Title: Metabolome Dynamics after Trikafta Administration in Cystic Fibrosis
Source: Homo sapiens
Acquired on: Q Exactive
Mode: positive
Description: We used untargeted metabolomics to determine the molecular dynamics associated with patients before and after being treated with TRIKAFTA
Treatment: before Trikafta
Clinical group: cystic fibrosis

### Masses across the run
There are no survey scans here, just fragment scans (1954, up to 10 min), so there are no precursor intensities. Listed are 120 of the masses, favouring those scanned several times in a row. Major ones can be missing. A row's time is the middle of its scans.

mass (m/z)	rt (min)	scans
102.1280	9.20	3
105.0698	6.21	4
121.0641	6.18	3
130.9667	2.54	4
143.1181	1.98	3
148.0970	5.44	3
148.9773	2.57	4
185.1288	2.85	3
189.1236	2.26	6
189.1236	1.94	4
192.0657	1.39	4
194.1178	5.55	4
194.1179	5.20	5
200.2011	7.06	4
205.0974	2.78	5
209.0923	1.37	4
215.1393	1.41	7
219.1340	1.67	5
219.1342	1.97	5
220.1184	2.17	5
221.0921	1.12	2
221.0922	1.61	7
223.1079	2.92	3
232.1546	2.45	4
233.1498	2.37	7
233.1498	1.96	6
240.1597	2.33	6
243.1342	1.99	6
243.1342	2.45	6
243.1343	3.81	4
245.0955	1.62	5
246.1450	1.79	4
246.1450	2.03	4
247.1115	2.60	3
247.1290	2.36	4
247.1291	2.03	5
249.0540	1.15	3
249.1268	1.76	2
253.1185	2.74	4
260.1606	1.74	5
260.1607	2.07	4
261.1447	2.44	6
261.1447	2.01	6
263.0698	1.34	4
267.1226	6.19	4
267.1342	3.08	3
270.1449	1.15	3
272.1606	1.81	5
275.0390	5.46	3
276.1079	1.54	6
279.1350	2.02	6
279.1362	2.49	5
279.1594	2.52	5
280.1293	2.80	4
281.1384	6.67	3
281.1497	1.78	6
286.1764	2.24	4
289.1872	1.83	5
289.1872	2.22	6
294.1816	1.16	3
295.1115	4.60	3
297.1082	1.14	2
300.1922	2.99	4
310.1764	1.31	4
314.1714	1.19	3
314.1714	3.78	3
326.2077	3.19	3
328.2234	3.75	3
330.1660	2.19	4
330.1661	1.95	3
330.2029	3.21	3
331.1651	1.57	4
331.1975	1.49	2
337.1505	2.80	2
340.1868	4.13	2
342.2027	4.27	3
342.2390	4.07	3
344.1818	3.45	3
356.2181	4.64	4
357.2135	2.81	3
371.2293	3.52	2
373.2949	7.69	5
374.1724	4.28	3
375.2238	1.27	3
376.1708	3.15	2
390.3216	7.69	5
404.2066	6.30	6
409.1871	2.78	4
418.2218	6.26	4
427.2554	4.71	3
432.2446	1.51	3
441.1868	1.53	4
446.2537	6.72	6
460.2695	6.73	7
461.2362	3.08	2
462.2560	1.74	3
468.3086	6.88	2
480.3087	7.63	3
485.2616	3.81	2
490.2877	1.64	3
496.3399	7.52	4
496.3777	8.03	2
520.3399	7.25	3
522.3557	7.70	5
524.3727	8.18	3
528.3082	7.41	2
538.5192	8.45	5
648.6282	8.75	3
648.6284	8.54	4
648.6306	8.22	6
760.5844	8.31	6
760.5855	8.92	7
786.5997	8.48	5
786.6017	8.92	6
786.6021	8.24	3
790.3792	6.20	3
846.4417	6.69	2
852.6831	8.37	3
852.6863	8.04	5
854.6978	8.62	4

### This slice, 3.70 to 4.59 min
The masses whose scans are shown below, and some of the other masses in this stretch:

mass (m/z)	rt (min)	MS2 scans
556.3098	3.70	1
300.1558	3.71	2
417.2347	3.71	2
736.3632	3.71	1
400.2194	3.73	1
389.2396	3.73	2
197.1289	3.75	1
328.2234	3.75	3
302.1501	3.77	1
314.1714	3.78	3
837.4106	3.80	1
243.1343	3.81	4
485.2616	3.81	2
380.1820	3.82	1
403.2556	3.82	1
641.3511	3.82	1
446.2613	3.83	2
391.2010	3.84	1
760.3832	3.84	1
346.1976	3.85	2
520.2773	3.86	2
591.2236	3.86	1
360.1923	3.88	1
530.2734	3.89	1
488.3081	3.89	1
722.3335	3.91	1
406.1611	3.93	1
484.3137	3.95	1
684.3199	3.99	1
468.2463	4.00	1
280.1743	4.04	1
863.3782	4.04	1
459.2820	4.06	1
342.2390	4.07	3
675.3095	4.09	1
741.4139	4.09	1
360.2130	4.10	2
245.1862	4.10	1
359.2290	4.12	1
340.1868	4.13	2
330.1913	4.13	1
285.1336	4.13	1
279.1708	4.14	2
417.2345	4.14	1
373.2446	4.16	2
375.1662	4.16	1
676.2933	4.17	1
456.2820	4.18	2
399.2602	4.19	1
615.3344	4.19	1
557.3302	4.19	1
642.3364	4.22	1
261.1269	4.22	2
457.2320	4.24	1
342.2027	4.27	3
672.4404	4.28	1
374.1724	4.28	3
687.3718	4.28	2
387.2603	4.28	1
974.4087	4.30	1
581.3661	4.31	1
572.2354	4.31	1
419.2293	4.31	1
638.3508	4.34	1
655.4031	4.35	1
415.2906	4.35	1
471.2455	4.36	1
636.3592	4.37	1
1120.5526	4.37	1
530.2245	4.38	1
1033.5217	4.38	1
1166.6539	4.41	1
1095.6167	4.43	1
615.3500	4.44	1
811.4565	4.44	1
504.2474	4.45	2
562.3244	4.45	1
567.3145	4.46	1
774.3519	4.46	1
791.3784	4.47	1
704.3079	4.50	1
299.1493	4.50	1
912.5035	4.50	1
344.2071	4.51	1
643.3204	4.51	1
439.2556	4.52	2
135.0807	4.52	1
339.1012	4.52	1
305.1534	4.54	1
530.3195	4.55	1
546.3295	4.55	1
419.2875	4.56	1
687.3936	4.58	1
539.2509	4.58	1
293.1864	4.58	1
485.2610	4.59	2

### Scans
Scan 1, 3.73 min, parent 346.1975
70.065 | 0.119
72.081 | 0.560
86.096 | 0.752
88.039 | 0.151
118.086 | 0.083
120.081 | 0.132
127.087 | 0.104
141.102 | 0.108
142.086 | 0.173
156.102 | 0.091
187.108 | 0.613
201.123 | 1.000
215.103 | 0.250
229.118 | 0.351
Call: [M+H]+ of C15H27N3O6; a weak lead is Asp-Leu-Val, CC(C)CC(NC(=O)C(N)CC(=O)O)C(=O)NC(C(=O)O)C(C)C or something close to it. Confidence 0.52.
Fragment ions:
- 229.118 C10H17N2O4+ (C5H11NO2 lost)
- 215.103 C9H15N2O4+ (C6H13NO2 lost)
- 201.123 C9H17N2O3+ (C6H11NO3 lost)
- 187.108 C8H15N2O3+ (C7H13NO3 lost)
- 156.102 C8H14NO2+ (C7H14N2O4 lost)
- 142.086 C7H12NO2+
- 141.102 C7H13N2O+
- 127.087 C6H11N2O+
- 120.081 C8H10N+
- 118.086 C5H12NO2+
- 88.039 C3H6NO2+
- 86.096 C5H12N+
- 72.081 C4H10N+
- 70.065 C4H8N+
Possible structures for C15H27N3O6 [M+H]+ (probability):
- Asp-Leu-Val, CC(C)CC(NC(=O)C(N)CC(=O)O)C(=O)NC(C(=O)O)C(C)C 0.08
- Asp-Ile-Val, CCC(C)C(NC(=O)C(N)CC(=O)O)C(=O)NC(C(=O)O)C(C)C 0.07
- none of these 0.85

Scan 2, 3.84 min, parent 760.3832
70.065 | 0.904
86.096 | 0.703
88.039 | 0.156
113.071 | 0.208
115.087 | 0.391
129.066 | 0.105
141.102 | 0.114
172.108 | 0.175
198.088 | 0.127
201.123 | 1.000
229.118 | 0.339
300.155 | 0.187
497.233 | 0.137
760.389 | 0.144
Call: Low-mass fragments fit 172.108 C7H14N3O2+, 129.066 C5H9N2O2+, 115.087 C5H11N2O+, 113.071 C5H9N2O+, 88.039 C3H6NO2+, 86.096 C5H12N+, 70.065 C4H8N+. Commonly read as 86.096 (leucine or isoleucine immonium), 70.065 (proline immonium), though other structures fit.

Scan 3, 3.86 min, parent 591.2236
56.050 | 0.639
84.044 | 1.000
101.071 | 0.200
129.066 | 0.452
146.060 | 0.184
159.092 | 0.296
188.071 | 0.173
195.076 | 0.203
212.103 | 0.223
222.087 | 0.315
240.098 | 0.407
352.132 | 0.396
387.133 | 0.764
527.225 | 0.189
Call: C26H35N6O8S+; most likely C26H34N6O8S as [M+H]+. No structure assigned. A better scan would help confirm this. Confidence 0.79.
Fragment ions:
- 527.225 C25H31N6O7+ (CH4OS lost)
- 240.098 C10H14N3O4+
- 222.087 C10H12N3O3+
- 212.103 C9H14N3O3+
- 195.076 C9H11N2O3+
- 188.071 C11H10NO2+
- 159.092 C10H11N2+
- 146.060 C9H8NO+
- 129.066 C5H9N2O2+
- 101.071 C4H9N2O+
- 84.044 C4H6NO+
- 56.050 C3H6N+
Possible structures for C26H34N6O8S [M+H]+ (probability):
- CS(=O)CCC(NC(=O)C(CCC(N)=O)NC(=O)C1CCC(=O)N1)C(=O)NC(Cc1c[nH]c2ccccc12)C(=O)O (in silico) 0.12
- none of these 0.88

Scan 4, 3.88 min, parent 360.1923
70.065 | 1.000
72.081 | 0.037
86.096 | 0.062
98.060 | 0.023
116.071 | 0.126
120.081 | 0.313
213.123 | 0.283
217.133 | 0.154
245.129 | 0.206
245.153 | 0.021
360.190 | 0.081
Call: [M+H]+ of C19H25N3O4; probably Phe-Pro-Pro, NC(Cc1ccccc1)C(=O)N1CCCC1C(=O)N1CCCC1C(=O)O or a near isomer. Confidence 0.73. Likely class: Polypeptides.
Fragment ions:
- 360.190 C19H26N3O4+ precursor
- 245.129 C14H17N2O2+ (C5H9NO2 lost)
- 217.133 C13H17N2O+ (C6H9NO3 lost)
- 213.123 C10H17N2O3+ (C9H9NO lost)
- 120.081 C8H10N+
- 116.071 C5H10NO2+
- 86.096 C5H12N+
- 70.065 C4H8N+

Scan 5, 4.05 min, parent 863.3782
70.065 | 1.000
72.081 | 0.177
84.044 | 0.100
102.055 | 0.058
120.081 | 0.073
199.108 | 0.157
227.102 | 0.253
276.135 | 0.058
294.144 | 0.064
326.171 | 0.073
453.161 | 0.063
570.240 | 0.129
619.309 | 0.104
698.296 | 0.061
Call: Low-mass fragments fit 120.081 C8H10N+, 102.055 C4H8NO2+, 84.044 C4H6NO+, 72.081 C4H10N+, 70.065 C4H8N+. Commonly read as 70.065 (proline immonium), though other structures fit.

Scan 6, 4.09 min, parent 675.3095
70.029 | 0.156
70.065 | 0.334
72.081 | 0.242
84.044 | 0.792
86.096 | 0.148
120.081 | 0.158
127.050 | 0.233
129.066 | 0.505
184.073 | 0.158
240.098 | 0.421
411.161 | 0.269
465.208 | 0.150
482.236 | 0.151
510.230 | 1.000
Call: Low-mass fragments fit 129.066 C5H9N2O2+, 127.050 C5H7N2O2+, 120.081 C8H10N+, 86.096 C5H12N+, 84.044 C4H6NO+, 72.081 C4H10N+, 70.065 C4H8N+, 70.029 C3H4NO+. Commonly read as 120.081 (phenylalanine immonium), 84.044 (glutamate or glutamine fragment), 70.065 (proline immonium), though other structures fit. Tentative formulas, best first: C29H47N4O14+, score 0.13.

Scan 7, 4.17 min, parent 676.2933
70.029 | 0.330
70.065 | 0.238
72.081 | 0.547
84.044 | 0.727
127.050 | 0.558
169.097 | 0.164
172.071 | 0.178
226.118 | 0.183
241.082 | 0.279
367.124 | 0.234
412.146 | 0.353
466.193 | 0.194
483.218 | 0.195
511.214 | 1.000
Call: Ion formula probably C30H42N7O11+. Confidence 0.53.
Fragment ions:
- 511.214 C21H31N6O9+ (C9H11NO2 lost)
- 466.193 C20H28N5O8+
- 412.146 C16H22N5O8+
- 241.082 C10H13N2O5+
- 226.118 C10H16N3O3+
- 172.071 C6H10N3O3+
- 169.097 C8H13N2O2+
- 127.050 C5H7N2O2+
- 84.044 C4H6NO+
- 72.081 C4H10N+
- 70.065 C4H8N+
- 70.029 C3H4NO+

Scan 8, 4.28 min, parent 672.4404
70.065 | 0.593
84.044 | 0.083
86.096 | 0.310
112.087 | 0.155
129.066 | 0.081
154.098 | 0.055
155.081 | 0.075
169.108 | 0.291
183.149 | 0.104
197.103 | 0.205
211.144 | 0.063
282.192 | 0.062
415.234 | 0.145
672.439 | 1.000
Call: Ion formula probably C30H58N9O8+. Confidence 0.66.
Fragment ions:
- 672.439 C30H58N9O8+ precursor
- 415.234 C21H35O8+
- 211.144 C11H19N2O2+
- 197.103 C8H13N4O2+
- 183.149 C10H19N2O+
- 169.108 C7H13N4O+
- 155.081 C7H11N2O2+
- 154.098 C7H12N3O+
- 129.066 C5H9N2O2+
- 112.087 C5H10N3+
- 86.096 C5H12N+
- 84.044 C4H6NO+
- 70.065 C4H8N+

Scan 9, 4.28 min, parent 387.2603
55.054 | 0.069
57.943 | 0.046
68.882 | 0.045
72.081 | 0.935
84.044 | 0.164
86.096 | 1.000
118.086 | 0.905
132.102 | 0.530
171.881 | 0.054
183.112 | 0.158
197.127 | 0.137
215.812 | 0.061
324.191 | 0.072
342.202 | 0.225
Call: Ion formula probably C18H35N4O5+. Confidence 0.50.
Fragment ions:
- 342.202 C16H28N3O5+ (C2H7N lost)
- 324.191 C16H26N3O4+
- 183.112 C9H15N2O2+
- 132.102 C6H14NO2+
- 118.086 C5H12NO2+
- 86.096 C5H12N+
- 84.044 C4H6NO+
- 72.081 C4H10N+
- 55.054 C4H7+

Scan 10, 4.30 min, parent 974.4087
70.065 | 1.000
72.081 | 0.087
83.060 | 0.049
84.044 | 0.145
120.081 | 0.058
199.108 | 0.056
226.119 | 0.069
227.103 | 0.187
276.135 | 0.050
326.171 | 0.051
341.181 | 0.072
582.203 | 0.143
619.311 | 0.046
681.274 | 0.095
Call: Low-mass fragments fit 120.081 C8H10N+, 84.044 C4H6NO+, 72.081 C4H10N+, 70.065 C4H8N+. Commonly read as 70.065 (proline immonium), though other structures fit.

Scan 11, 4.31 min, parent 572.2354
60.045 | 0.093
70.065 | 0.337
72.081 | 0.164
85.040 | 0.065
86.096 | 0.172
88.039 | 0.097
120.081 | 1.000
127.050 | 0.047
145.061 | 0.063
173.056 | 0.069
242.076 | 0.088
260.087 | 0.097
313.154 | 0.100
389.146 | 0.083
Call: Ion formula probably C22H39N5NaO9S+. Another ion of the same compound would help confirm this. Confidence 0.86.
Fragment ions:
- 260.087 C9H14N3O6+
- 242.076 C9H12N3O5+
- 173.056 C6H9N2O4+
- 145.061 C5H9N2O3+
- 127.050 C5H7N2O2+
- 120.081 C8H10N+
- 88.039 C3H6NO2+
- 86.096 C5H12N+
- 85.040 C3H5N2O+
- 72.081 C4H10N+
- 70.065 C4H8N+
- 60.045 C2H6NO+

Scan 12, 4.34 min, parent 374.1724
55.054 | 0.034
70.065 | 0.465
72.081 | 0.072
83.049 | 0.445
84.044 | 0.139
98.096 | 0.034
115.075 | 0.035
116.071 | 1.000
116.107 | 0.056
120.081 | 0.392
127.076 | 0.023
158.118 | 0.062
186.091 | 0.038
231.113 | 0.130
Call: [M+H]+ of C19H23N3O5; a weak lead is O=C1CCC(C(=O)NC(Cc2ccccc2)C(=O)N2CCCC2C(=O)O)N1 or something close to it. A better scan would help confirm this. Confidence 0.54.
Fragment ions:
- 231.113 C13H15N2O2+ (C6H9NO3 lost)
- 158.118 C8H16NO2+
- 120.081 C8H10N+
- 116.107 C6H14NO+
- 116.071 C5H10NO2+
- 84.044 C4H6NO+
- 83.049 C5H7O+
- 72.081 C4H10N+
- 70.065 C4H8N+

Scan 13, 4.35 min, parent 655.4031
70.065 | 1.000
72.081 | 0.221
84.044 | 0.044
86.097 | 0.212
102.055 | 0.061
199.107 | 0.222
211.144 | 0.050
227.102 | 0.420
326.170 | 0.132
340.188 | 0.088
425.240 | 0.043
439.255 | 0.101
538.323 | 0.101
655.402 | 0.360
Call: Low-mass fragments fit 102.055 C4H8NO2+, 86.097 C5H12N+, 72.081 C4H10N+, 70.065 C4H8N+. Commonly read as 86.097 (leucine or isoleucine immonium), 70.065 (proline immonium), though other structures fit.

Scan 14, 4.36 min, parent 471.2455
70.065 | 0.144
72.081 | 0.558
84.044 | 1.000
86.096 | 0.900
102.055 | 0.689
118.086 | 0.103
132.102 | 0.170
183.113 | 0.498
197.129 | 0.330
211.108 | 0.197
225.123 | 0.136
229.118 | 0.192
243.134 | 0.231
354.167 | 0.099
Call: C21H35N4O8+; most likely C21H34N4O8 as [M+H]+. No structure assigned. Confidence 0.80.
Fragment ions:
- 354.167 C16H24N3O6+ (C5H11NO2 lost)
- 243.134 C11H19N2O4+
- 229.118 C10H17N2O4+
- 225.123 C11H17N2O3+
- 211.108 C10H15N2O3+
- 197.129 C10H17N2O2+
- 183.113 C9H15N2O2+
- 132.102 C6H14NO2+
- 118.086 C5H12NO2+
- 102.055 C4H8NO2+
- 86.096 C5H12N+
- 84.044 C4H6NO+
- 72.081 C4H10N+
- 70.065 C4H8N+

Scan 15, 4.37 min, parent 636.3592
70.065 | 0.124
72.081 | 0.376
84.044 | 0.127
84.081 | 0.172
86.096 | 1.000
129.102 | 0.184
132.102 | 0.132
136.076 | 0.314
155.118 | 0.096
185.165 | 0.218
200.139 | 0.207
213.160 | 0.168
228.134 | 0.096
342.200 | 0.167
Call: C31H50N5O9+; most likely C31H49N5O9 as [M+H]+. No structure assigned. Confidence 0.78.
Fragment ions:
- 228.134 C10H18N3O3+
- 213.160 C11H21N2O2+
- 200.139 C9H18N3O2+
- 185.165 C10H21N2O+
- 155.118 C8H15N2O+
- 136.076 C8H10NO+
- 132.102 C6H14NO2+
- 129.102 C6H13N2O+
- 86.096 C5H12N+
- 84.081 C5H10N+
- 84.044 C4H6NO+
- 72.081 C4H10N+
- 70.065 C4H8N+

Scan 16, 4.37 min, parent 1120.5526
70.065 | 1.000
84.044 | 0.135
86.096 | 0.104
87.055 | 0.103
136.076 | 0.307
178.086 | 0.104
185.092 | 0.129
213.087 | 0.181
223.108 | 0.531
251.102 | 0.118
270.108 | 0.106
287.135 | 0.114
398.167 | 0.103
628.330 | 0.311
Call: Low-mass fragments fit 136.076 C8H10NO+, 87.055 C3H7N2O+, 86.096 C5H12N+, 84.044 C4H6NO+, 70.065 C4H8N+. Commonly read as 136.076 (tyrosine immonium), 70.065 (proline immonium), though other structures fit.

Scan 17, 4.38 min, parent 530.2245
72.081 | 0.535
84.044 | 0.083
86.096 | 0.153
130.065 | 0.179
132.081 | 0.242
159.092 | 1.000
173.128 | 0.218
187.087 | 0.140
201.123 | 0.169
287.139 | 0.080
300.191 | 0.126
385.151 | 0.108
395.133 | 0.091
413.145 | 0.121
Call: C25H32N5O8+; most likely C25H31N5O8 as [M+H]+. No structure assigned. Confidence 0.85.
Fragment ions:
- 413.145 C20H21N4O6+ (C5H11NO2 lost)
- 385.151 C19H21N4O5+ (C6H11NO3 lost)
- 300.191 C14H26N3O4+
- 287.139 C16H19N2O3+
- 201.123 C9H17N2O3+
- 187.087 C11H11N2O+
- 173.128 C8H17N2O2+
- 159.092 C10H11N2+
- 132.081 C9H10N+
- 130.065 C9H8N+
- 86.096 C5H12N+
- 84.044 C4H6NO+
- 72.081 C4H10N+
Possible structures (probability):
- CC(C)C(NC(=O)C(Cc1c[nH]c2ccccc12)NC(=O)C(CC(=O)O)NC(=O)C1CCC(=O)N1)C(=O)O as [M+H]+ (in silico) 0.12
- CC(C)C(NC(=O)C(Cc1c[nH]c2ccccc12)NC(=O)C(CC(=O)O)NC(=O)C(N)CCC(=O)O)C(=O)O as [M+H-H2O]+ (in silico) 0.04
- none of these 0.84

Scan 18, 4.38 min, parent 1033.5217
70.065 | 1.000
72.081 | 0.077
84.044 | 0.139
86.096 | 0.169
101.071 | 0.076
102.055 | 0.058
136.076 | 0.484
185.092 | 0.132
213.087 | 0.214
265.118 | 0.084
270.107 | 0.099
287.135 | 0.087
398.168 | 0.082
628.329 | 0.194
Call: C47H73N10O16+; most likely C47H72N10O16 as [M+H]+. No structure assigned. Confidence 0.89.
Fragment ions:
- 265.118 C13H17N2O4+
- 213.087 C9H13N2O4+
- 185.092 C8H13N2O3+
- 136.076 C8H10NO+
- 102.055 C4H8NO2+
- 101.071 C4H9N2O+
- 86.096 C5H12N+
- 84.044 C4H6NO+
- 72.081 C4H10N+
- 70.065 C4H8N+

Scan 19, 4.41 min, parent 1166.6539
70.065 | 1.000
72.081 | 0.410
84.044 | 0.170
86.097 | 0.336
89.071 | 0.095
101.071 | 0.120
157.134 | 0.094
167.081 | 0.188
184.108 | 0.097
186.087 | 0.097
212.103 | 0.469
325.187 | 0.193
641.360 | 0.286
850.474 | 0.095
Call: C56H88N13O14+; most likely C28H42N6O7 as [2M+NH4]+. No structure assigned. Confidence 0.85. Likely class: Polypeptides. Another ion of the same compound would help confirm this.
Fragment ions:
- 212.103 C9H14N3O3+
- 186.087 C7H12N3O3+
- 184.108 C8H14N3O2+
- 167.081 C8H11N2O2+
- 157.134 C8H17N2O+
- 101.071 C4H9N2O+
- 89.071 C3H9N2O+
- 86.097 C5H12N+
- 84.044 C4H6NO+
- 72.081 C4H10N+
- 70.065 C4H8N+

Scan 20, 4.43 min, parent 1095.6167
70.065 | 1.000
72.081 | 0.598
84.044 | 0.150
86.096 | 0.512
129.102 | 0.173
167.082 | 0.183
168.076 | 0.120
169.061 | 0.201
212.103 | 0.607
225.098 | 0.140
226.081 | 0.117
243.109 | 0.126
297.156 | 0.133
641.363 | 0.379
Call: Ion formula probably C48H83N14O15+. Confidence 0.69. Likely class: Polypeptides.
Fragment ions:
- 243.109 C9H15N4O4+
- 226.081 C7H10N6O3+•
- 212.103 C9H14N3O3+
- 169.061 C7H9N2O3+
- 168.076 C7H10N3O2+
- 167.082 C8H11N2O2+
- 129.102 C6H13N2O+
- 86.096 C5H12N+
- 84.044 C4H6NO+
- 72.081 C4H10N+
- 70.065 C4H8N+

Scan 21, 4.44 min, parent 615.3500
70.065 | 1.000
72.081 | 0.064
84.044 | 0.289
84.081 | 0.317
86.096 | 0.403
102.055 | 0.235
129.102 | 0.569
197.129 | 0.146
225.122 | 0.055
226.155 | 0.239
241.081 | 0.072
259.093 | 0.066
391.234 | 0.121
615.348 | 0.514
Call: Ion formula probably C31H47N6O7+. Confidence 0.62.
Fragment ions:
- 615.348 C31H47N6O7+ precursor
- 391.234 C20H31N4O4+
- 241.081 C10H13N2O5+
- 226.155 C11H20N3O2+
- 197.129 C10H17N2O2+
- 129.102 C6H13N2O+
- 102.055 C4H8NO2+
- 86.096 C5H12N+
- 84.081 C5H10N+
- 84.044 C4H6NO+
- 72.081 C4H10N+
- 70.065 C4H8N+

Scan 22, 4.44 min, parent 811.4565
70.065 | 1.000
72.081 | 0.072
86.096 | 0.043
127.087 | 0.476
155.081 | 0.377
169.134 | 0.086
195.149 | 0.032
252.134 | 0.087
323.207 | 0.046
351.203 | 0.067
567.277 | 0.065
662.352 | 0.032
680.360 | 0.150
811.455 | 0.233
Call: Ion formula probably C37H63N8O12+. Confidence 0.65.
Fragment ions:
- 811.455 C37H63N8O12+ precursor
- 680.360 C31H50N7O10+ (C6H13NO2 lost)
- 252.134 C12H18N3O3+
- 169.134 C9H17N2O+
- 155.081 C7H11N2O2+
- 127.087 C6H11N2O+
- 86.096 C5H12N+
- 72.081 C4H10N+
- 70.065 C4H8N+

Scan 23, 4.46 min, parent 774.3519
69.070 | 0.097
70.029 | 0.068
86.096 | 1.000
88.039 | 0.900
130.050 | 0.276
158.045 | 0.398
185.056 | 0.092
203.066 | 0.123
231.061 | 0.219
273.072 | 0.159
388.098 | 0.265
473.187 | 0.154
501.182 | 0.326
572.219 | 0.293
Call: C32H52N7O15+; most likely C32H51N7O15 as [M+H]+. No structure assigned. Confidence 0.87.
Fragment ions:
- 273.072 C10H13N2O7+
- 231.061 C8H11N2O6+
- 203.066 C7H11N2O5+
- 185.056 C7H9N2O4+
- 158.045 C6H8NO4+
- 130.050 C5H8NO3+
- 88.039 C3H6NO2+
- 86.096 C5H12N+
- 70.029 C3H4NO+
- 69.070 C5H9+

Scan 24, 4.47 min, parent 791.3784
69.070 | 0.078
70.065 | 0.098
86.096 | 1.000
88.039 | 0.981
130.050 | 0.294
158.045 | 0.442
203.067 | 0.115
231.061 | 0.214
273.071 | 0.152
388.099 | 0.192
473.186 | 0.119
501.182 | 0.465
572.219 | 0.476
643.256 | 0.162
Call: Elutes with scan 23, and the two masses fit one molecule, C32H51N7O15, as [M+H]+ there and [M+NH4]+ here. That would make the ion C32H55N8O15+.
Fragment ions:
- 572.219 C23H34N5O12+
- 273.071 C10H13N2O7+
- 231.061 C8H11N2O6+
- 158.045 C6H8NO4+
- 130.050 C5H8NO3+
- 88.039 C3H6NO2+
- 86.096 C5H12N+
- 70.065 C4H8N+
- 69.070 C5H9+

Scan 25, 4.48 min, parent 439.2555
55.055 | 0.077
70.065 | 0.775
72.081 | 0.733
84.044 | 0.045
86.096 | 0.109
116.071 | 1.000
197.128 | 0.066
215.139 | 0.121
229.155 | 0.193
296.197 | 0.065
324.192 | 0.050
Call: C21H35N4O6+; most likely C21H34N4O6 as [M+H]+. No structure assigned. Confidence 0.83.
Fragment ions:
- 324.192 C16H26N3O4+ (C5H9NO2 lost)
- 296.197 C15H26N3O3+ (C6H9NO3 lost)
- 229.155 C11H21N2O3+
- 215.139 C10H19N2O3+
- 197.128 C10H17N2O2+
- 116.071 C5H10NO2+
- 86.096 C5H12N+
- 84.044 C4H6NO+
- 72.081 C4H10N+
- 70.065 C4H8N+
- 55.055 C4H7+

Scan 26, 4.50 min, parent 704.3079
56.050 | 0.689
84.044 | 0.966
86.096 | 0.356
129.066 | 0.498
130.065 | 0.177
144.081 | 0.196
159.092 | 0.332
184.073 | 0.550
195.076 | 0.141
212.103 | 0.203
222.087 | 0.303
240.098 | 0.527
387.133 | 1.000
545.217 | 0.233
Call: Low-mass fragments fit 159.092 C10H11N2+, 144.081 C10H10N+, 130.065 C9H8N+, 129.066 C5H9N2O2+, 86.096 C5H12N+, 84.044 C4H6NO+, 56.050 C3H6N+. Commonly read as 159.092 (tryptophan immonium), 130.065 (indole methylene), 84.044 (glutamate or glutamine fragment), though other structures fit.

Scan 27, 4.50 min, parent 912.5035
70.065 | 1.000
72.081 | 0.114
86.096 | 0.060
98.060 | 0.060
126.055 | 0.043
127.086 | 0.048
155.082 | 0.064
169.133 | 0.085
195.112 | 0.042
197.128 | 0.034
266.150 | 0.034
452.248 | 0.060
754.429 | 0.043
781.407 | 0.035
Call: C41H70N9O14+; most likely C41H69N9O14 as [M+H]+. No structure assigned. Confidence 0.88. Likely class: Polypeptides.
Fragment ions:
- 754.429 C30H60N9O13+ (C11H10O lost)
- 195.112 C10H15N2O2+
- 169.133 C9H17N2O+
- 155.082 C7H11N2O2+
- 127.086 C6H11N2O+
- 126.055 C6H8NO2+
- 98.060 C5H8NO+
- 86.096 C5H12N+
- 72.081 C4H10N+
- 70.065 C4H8N+

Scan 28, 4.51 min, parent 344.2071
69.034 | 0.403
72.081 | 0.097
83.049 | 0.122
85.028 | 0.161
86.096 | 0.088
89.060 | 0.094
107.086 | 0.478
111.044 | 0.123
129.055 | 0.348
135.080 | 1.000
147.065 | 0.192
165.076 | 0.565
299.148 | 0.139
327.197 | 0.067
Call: Ion formula probably C17H30NO6+. Confidence 0.64.
Fragment ions:
- 299.148 C15H23O6+ (C2H7N lost)
- 165.076 C6H13O5+ (C11H17NO lost)
- 147.065 C6H11O4+ (C11H19NO2 lost)
- 135.080 C9H11O+
- 129.055 C6H9O3+
- 111.044 C6H7O2+
- 107.086 C8H11+
- 89.060 C4H9O2+
- 85.028 C4H5O2+
- 83.049 C5H7O+
- 69.034 C4H5O+

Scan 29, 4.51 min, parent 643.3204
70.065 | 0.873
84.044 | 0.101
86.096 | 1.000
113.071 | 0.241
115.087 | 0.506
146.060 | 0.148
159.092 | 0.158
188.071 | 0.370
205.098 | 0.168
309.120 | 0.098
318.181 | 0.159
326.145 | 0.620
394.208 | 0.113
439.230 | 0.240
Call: C30H43N8O8+; most likely C30H42N8O8 as [M+H]+. No structure assigned. Confidence 0.89. Likely class: Polypeptides.
Fragment ions:
- 439.230 C19H31N6O6+
- 394.208 C18H28N5O5+
- 326.145 C13H20N5O5+
- 318.181 C17H24N3O3+
- 205.098 C11H13N2O2+
- 188.071 C11H10NO2+
- 159.092 C10H11N2+
- 146.060 C9H8NO+
- 115.087 C5H11N2O+
- 113.071 C5H9N2O+
- 86.096 C5H12N+
- 84.044 C4H6NO+
- 70.065 C4H8N+

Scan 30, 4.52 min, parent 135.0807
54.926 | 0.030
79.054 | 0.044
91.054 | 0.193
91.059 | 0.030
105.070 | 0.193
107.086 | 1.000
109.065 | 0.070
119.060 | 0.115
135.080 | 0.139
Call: C9H11O+; most likely C9H10O as [M+H]+. No structure assigned. Confidence 0.87. Likely class: Benzene and substituted derivatives.
Fragment ions:
- 135.080 C9H11O+ precursor
- 109.065 C7H9O+ (C2H2 lost)
- 107.086 C8H11+ (CO lost)
- 105.070 C8H9+ (CH2O lost)
- 91.054 C7H7+ (C2H4O lost)
- 79.054 C6H7+ (C3H4O lost)
Possible structures for C9H10O [M+H]+ (probability):
- 3,4-Dimethylbenzaldehyde, Cc1ccc(C=O)cc1C 0.15
- 2,4-Dimethylbenzaldehyde, Cc1ccc(C=O)c(C)c1 0.07
- 3,5-Dimethylbenzaldehyde, Cc1cc(C)cc(C=O)c1 0.04
- none of these 0.74

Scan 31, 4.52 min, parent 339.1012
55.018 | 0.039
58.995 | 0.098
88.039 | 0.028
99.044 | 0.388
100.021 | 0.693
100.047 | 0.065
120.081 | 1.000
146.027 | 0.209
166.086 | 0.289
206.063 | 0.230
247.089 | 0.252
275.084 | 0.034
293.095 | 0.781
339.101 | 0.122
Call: C15H19N2O5S+; most likely C15H18N2O5S as [M+H]+. No structure assigned. Confidence 0.98. Likely class: Carboxylic acids and derivatives.
Fragment ions:
- 339.101 C15H19N2O5S+ precursor
- 293.095 C14H17N2O3S+ (CH2O2 lost)
- 247.089 C13H15N2OS+ (C2H4O4 lost)
- 206.063 C11H12NOS+ (C4H7NO4 lost)
- 166.086 C9H12NO2+ (C6H7NO3S lost)
- 146.027 C5H8NO2S+ (C10H11NO3 lost)
- 120.081 C8H10N+
- 100.021 C4H6NS+
- 99.044 C5H7O2+
- 58.995 C2H3S+
Possible structures for C15H18N2O5S [M+H]+ (probability):
- CC1(C(=O)O)NC(C(=O)NC(Cc2ccccc2)C(=O)O)CS1 (in silico) 0.18
- CC1(C(=O)NC(Cc2ccccc2)C(=O)O)NC(C(=O)O)CS1 (in silico) 0.03
- none of these 0.79

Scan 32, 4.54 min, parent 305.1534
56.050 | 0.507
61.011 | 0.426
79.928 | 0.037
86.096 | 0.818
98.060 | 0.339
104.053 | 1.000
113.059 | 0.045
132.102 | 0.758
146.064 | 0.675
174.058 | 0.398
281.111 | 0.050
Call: [M+H]+ of C13H24N2O4S; a weak lead is N-acetyl-methionyl-leucine, CSCCC(NC(C)=O)C(=O)NC(CC(C)C)C(=O)O or something close to it. Confidence 0.51. Likely class: Carboxylic acids and derivatives.
Fragment ions:
- 174.058 C7H12NO2S+ (C6H13NO2 lost)
- 146.064 C6H12NOS+ (C7H13NO3 lost)
- 132.102 C6H14NO2+ (C7H11NO2S lost)
- 113.059 C6H9O2+ (C7H16N2O2S lost)
- 104.053 C4H10NS+
- 98.060 C5H8NO+
- 86.096 C5H12N+
- 61.011 C2H5S+
- 56.050 C3H6N+
Possible structures for C13H24N2O4S [M+H]+ (probability):
- N-acetyl-methionyl-leucine, CSCCC(NC(C)=O)C(=O)NC(CC(C)C)C(=O)O 0.42
- N-acetyl-methionyl-isoleucine, CCC(C)C(NC(=O)C(CCSC)NC(C)=O)C(=O)O 0.10
- none of these 0.48

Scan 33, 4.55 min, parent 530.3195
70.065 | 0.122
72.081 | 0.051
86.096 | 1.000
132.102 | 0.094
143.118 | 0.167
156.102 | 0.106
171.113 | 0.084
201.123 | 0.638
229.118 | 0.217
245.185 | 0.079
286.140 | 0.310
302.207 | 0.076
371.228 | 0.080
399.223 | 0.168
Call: C24H44N5O8+; most likely C24H43N5O8 as [M+H]+. No structure assigned. A better scan would help confirm this. Confidence 0.84.
Fragment ions:
- 399.223 C18H31N4O6+ (C6H13NO2 lost)
- 371.228 C17H31N4O5+ (C7H13NO3 lost)
- 302.207 C14H28N3O4+
- 286.140 C12H20N3O5+
- 229.118 C10H17N2O4+
- 201.123 C9H17N2O3+
- 171.113 C8H15N2O2+
- 156.102 C8H14NO2+
- 143.118 C7H15N2O+
- 132.102 C6H14NO2+
- 86.096 C5H12N+
- 72.081 C4H10N+
- 70.065 C4H8N+

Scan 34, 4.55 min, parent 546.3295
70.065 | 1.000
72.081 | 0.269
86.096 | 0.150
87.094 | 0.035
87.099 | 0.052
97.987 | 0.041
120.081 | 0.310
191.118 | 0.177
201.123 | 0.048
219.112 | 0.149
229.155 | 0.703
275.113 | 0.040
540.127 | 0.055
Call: C28H44N5O6+; most likely C28H43N5O6 as [M+H]+. No structure assigned. Confidence 0.98. Likely class: Polypeptides.
Fragment ions:
- 229.155 C11H21N2O3+
- 219.112 C12H15N2O2+
- 201.123 C9H17N2O3+
- 191.118 C11H15N2O+
- 120.081 C8H10N+
- 97.987 C3NO3+
- 86.096 C5H12N+
- 72.081 C4H10N+
- 70.065 C4H8N+

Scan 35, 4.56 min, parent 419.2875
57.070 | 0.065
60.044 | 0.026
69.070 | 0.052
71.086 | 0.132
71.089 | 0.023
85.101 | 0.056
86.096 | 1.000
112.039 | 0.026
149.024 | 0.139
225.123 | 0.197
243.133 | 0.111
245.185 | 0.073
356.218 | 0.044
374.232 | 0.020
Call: Ion formula probably C19H39N4O6+. Another ion of the same compound would help confirm this. Confidence 0.57.
Fragment ions:
- 356.218 C17H30N3O5+
- 245.185 C12H25N2O3+ (C7H14N2O3 lost)
- 243.133 C11H19N2O4+ (C8H20N2O2 lost)
- 225.123 C11H17N2O3+
- 149.024 C8H5O3+
- 86.096 C5H12N+
- 85.101 C6H13+
- 71.086 C5H11+
- 69.070 C5H9+
- 57.070 C4H9+

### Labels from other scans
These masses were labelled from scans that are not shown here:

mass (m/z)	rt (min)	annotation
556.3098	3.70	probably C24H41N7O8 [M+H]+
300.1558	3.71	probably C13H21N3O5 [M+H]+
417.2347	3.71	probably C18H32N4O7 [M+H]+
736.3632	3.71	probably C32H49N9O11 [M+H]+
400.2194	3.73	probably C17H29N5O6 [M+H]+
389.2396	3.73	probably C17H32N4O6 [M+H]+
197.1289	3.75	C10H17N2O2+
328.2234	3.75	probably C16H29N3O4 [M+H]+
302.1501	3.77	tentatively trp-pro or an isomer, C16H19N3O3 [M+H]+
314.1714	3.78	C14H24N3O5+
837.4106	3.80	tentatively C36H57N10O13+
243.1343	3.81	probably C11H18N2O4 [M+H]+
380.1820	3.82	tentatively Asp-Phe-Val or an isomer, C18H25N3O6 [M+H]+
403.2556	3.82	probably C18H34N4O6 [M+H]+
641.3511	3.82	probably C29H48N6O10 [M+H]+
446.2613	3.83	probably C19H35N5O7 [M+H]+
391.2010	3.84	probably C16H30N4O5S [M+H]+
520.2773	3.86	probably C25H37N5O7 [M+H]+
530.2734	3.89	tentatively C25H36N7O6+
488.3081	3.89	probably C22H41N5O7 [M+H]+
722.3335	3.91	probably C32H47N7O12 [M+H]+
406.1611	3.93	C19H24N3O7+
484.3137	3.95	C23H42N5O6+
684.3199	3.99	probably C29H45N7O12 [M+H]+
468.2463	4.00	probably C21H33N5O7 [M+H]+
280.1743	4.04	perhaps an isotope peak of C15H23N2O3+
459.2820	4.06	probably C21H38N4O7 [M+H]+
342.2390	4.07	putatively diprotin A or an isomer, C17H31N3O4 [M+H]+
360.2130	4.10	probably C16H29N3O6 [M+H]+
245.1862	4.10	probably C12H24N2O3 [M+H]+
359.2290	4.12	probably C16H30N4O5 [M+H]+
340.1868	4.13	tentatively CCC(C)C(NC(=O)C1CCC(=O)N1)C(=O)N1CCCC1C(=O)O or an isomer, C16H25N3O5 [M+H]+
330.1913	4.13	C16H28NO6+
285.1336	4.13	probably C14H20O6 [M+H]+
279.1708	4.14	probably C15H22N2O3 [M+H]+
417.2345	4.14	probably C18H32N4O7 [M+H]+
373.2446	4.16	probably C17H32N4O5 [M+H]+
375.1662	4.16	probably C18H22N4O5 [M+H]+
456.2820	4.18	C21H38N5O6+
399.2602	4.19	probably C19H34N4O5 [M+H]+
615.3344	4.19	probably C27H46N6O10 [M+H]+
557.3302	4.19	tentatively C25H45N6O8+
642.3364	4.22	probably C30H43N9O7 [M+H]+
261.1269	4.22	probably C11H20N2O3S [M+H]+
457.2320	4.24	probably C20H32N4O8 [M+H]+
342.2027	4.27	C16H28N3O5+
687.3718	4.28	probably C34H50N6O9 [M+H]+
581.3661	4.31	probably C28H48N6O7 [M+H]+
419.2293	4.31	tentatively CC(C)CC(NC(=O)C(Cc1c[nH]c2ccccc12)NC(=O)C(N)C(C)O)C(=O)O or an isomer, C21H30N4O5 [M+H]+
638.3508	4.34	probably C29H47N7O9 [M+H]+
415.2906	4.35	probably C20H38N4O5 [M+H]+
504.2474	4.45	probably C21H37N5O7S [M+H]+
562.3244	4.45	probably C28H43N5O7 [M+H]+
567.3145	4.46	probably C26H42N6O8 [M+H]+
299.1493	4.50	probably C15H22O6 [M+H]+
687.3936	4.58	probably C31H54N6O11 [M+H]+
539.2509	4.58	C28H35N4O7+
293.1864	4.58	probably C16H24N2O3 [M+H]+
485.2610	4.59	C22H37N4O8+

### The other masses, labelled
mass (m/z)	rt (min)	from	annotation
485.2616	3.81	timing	probably [2M+H]+ of the molecule that gives 243.1343 (C11H18N2O4)
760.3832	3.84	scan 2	unassigned
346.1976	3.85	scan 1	tentatively Asp-Leu-Val or an isomer, C15H27N3O6 [M+H]+
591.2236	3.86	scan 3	probably C26H34N6O8S [M+H]+
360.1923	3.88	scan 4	likely Phe-Pro-Pro or an isomer, C19H25N3O4 [M+H]+
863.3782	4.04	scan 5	unassigned
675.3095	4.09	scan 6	unassigned
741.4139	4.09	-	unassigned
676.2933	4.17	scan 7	tentatively C30H42N7O11+
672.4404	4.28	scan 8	tentatively C30H58N9O8+
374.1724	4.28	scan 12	tentatively O=C1CCC(C(=O)NC(Cc2ccccc2)C(=O)N2CCCC2C(=O)O)N1 or an isomer, C19H23N3O5 [M+H]+
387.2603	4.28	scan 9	tentatively C18H35N4O5+
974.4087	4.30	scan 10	unassigned
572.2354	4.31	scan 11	tentatively C22H39N5NaO9S+
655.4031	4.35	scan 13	unassigned
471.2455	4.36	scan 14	probably C21H34N4O8 [M+H]+
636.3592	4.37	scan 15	probably C31H49N5O9 [M+H]+
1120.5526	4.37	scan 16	unassigned
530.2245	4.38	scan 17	probably C25H31N5O8 [M+H]+
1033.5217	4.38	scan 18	probably C47H72N10O16 [M+H]+
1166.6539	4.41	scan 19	probably C28H42N6O7 [2M+NH4]+
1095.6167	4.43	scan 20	tentatively C48H83N14O15+
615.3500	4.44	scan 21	tentatively C31H47N6O7+
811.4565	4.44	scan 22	tentatively C37H63N8O12+
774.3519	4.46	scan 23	probably C32H51N7O15 [M+H]+
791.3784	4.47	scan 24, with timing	probably [M+NH4]+ of the molecule that gives 774.3519 (C32H51N7O15)
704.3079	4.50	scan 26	unassigned
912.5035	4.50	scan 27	probably C41H69N9O14 [M+H]+
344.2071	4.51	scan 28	tentatively C17H30NO6+
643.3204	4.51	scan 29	probably C30H42N8O8 [M+H]+
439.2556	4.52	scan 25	probably C21H34N4O6 [M+H]+
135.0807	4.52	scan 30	probably C9H10O [M+H]+
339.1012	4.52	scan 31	probably C15H18N2O5S [M+H]+
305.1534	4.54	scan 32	tentatively N-acetyl-methionyl-leucine or an isomer, C13H24N2O4S [M+H]+
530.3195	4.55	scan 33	probably C24H43N5O8 [M+H]+
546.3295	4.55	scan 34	probably C28H43N5O6 [M+H]+
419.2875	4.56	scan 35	tentatively C19H39N4O6+

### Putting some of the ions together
- At 3.81 min, 2 masses probably come from one molecule, C11H18N2O4: 243.1343 [M+H]+ and 485.2616 [2M+H]+.
- At 4.46 min, 2 masses probably come from one molecule, C32H51N7O15: 774.3519 [M+H]+ and 791.3784 [M+NH4]+.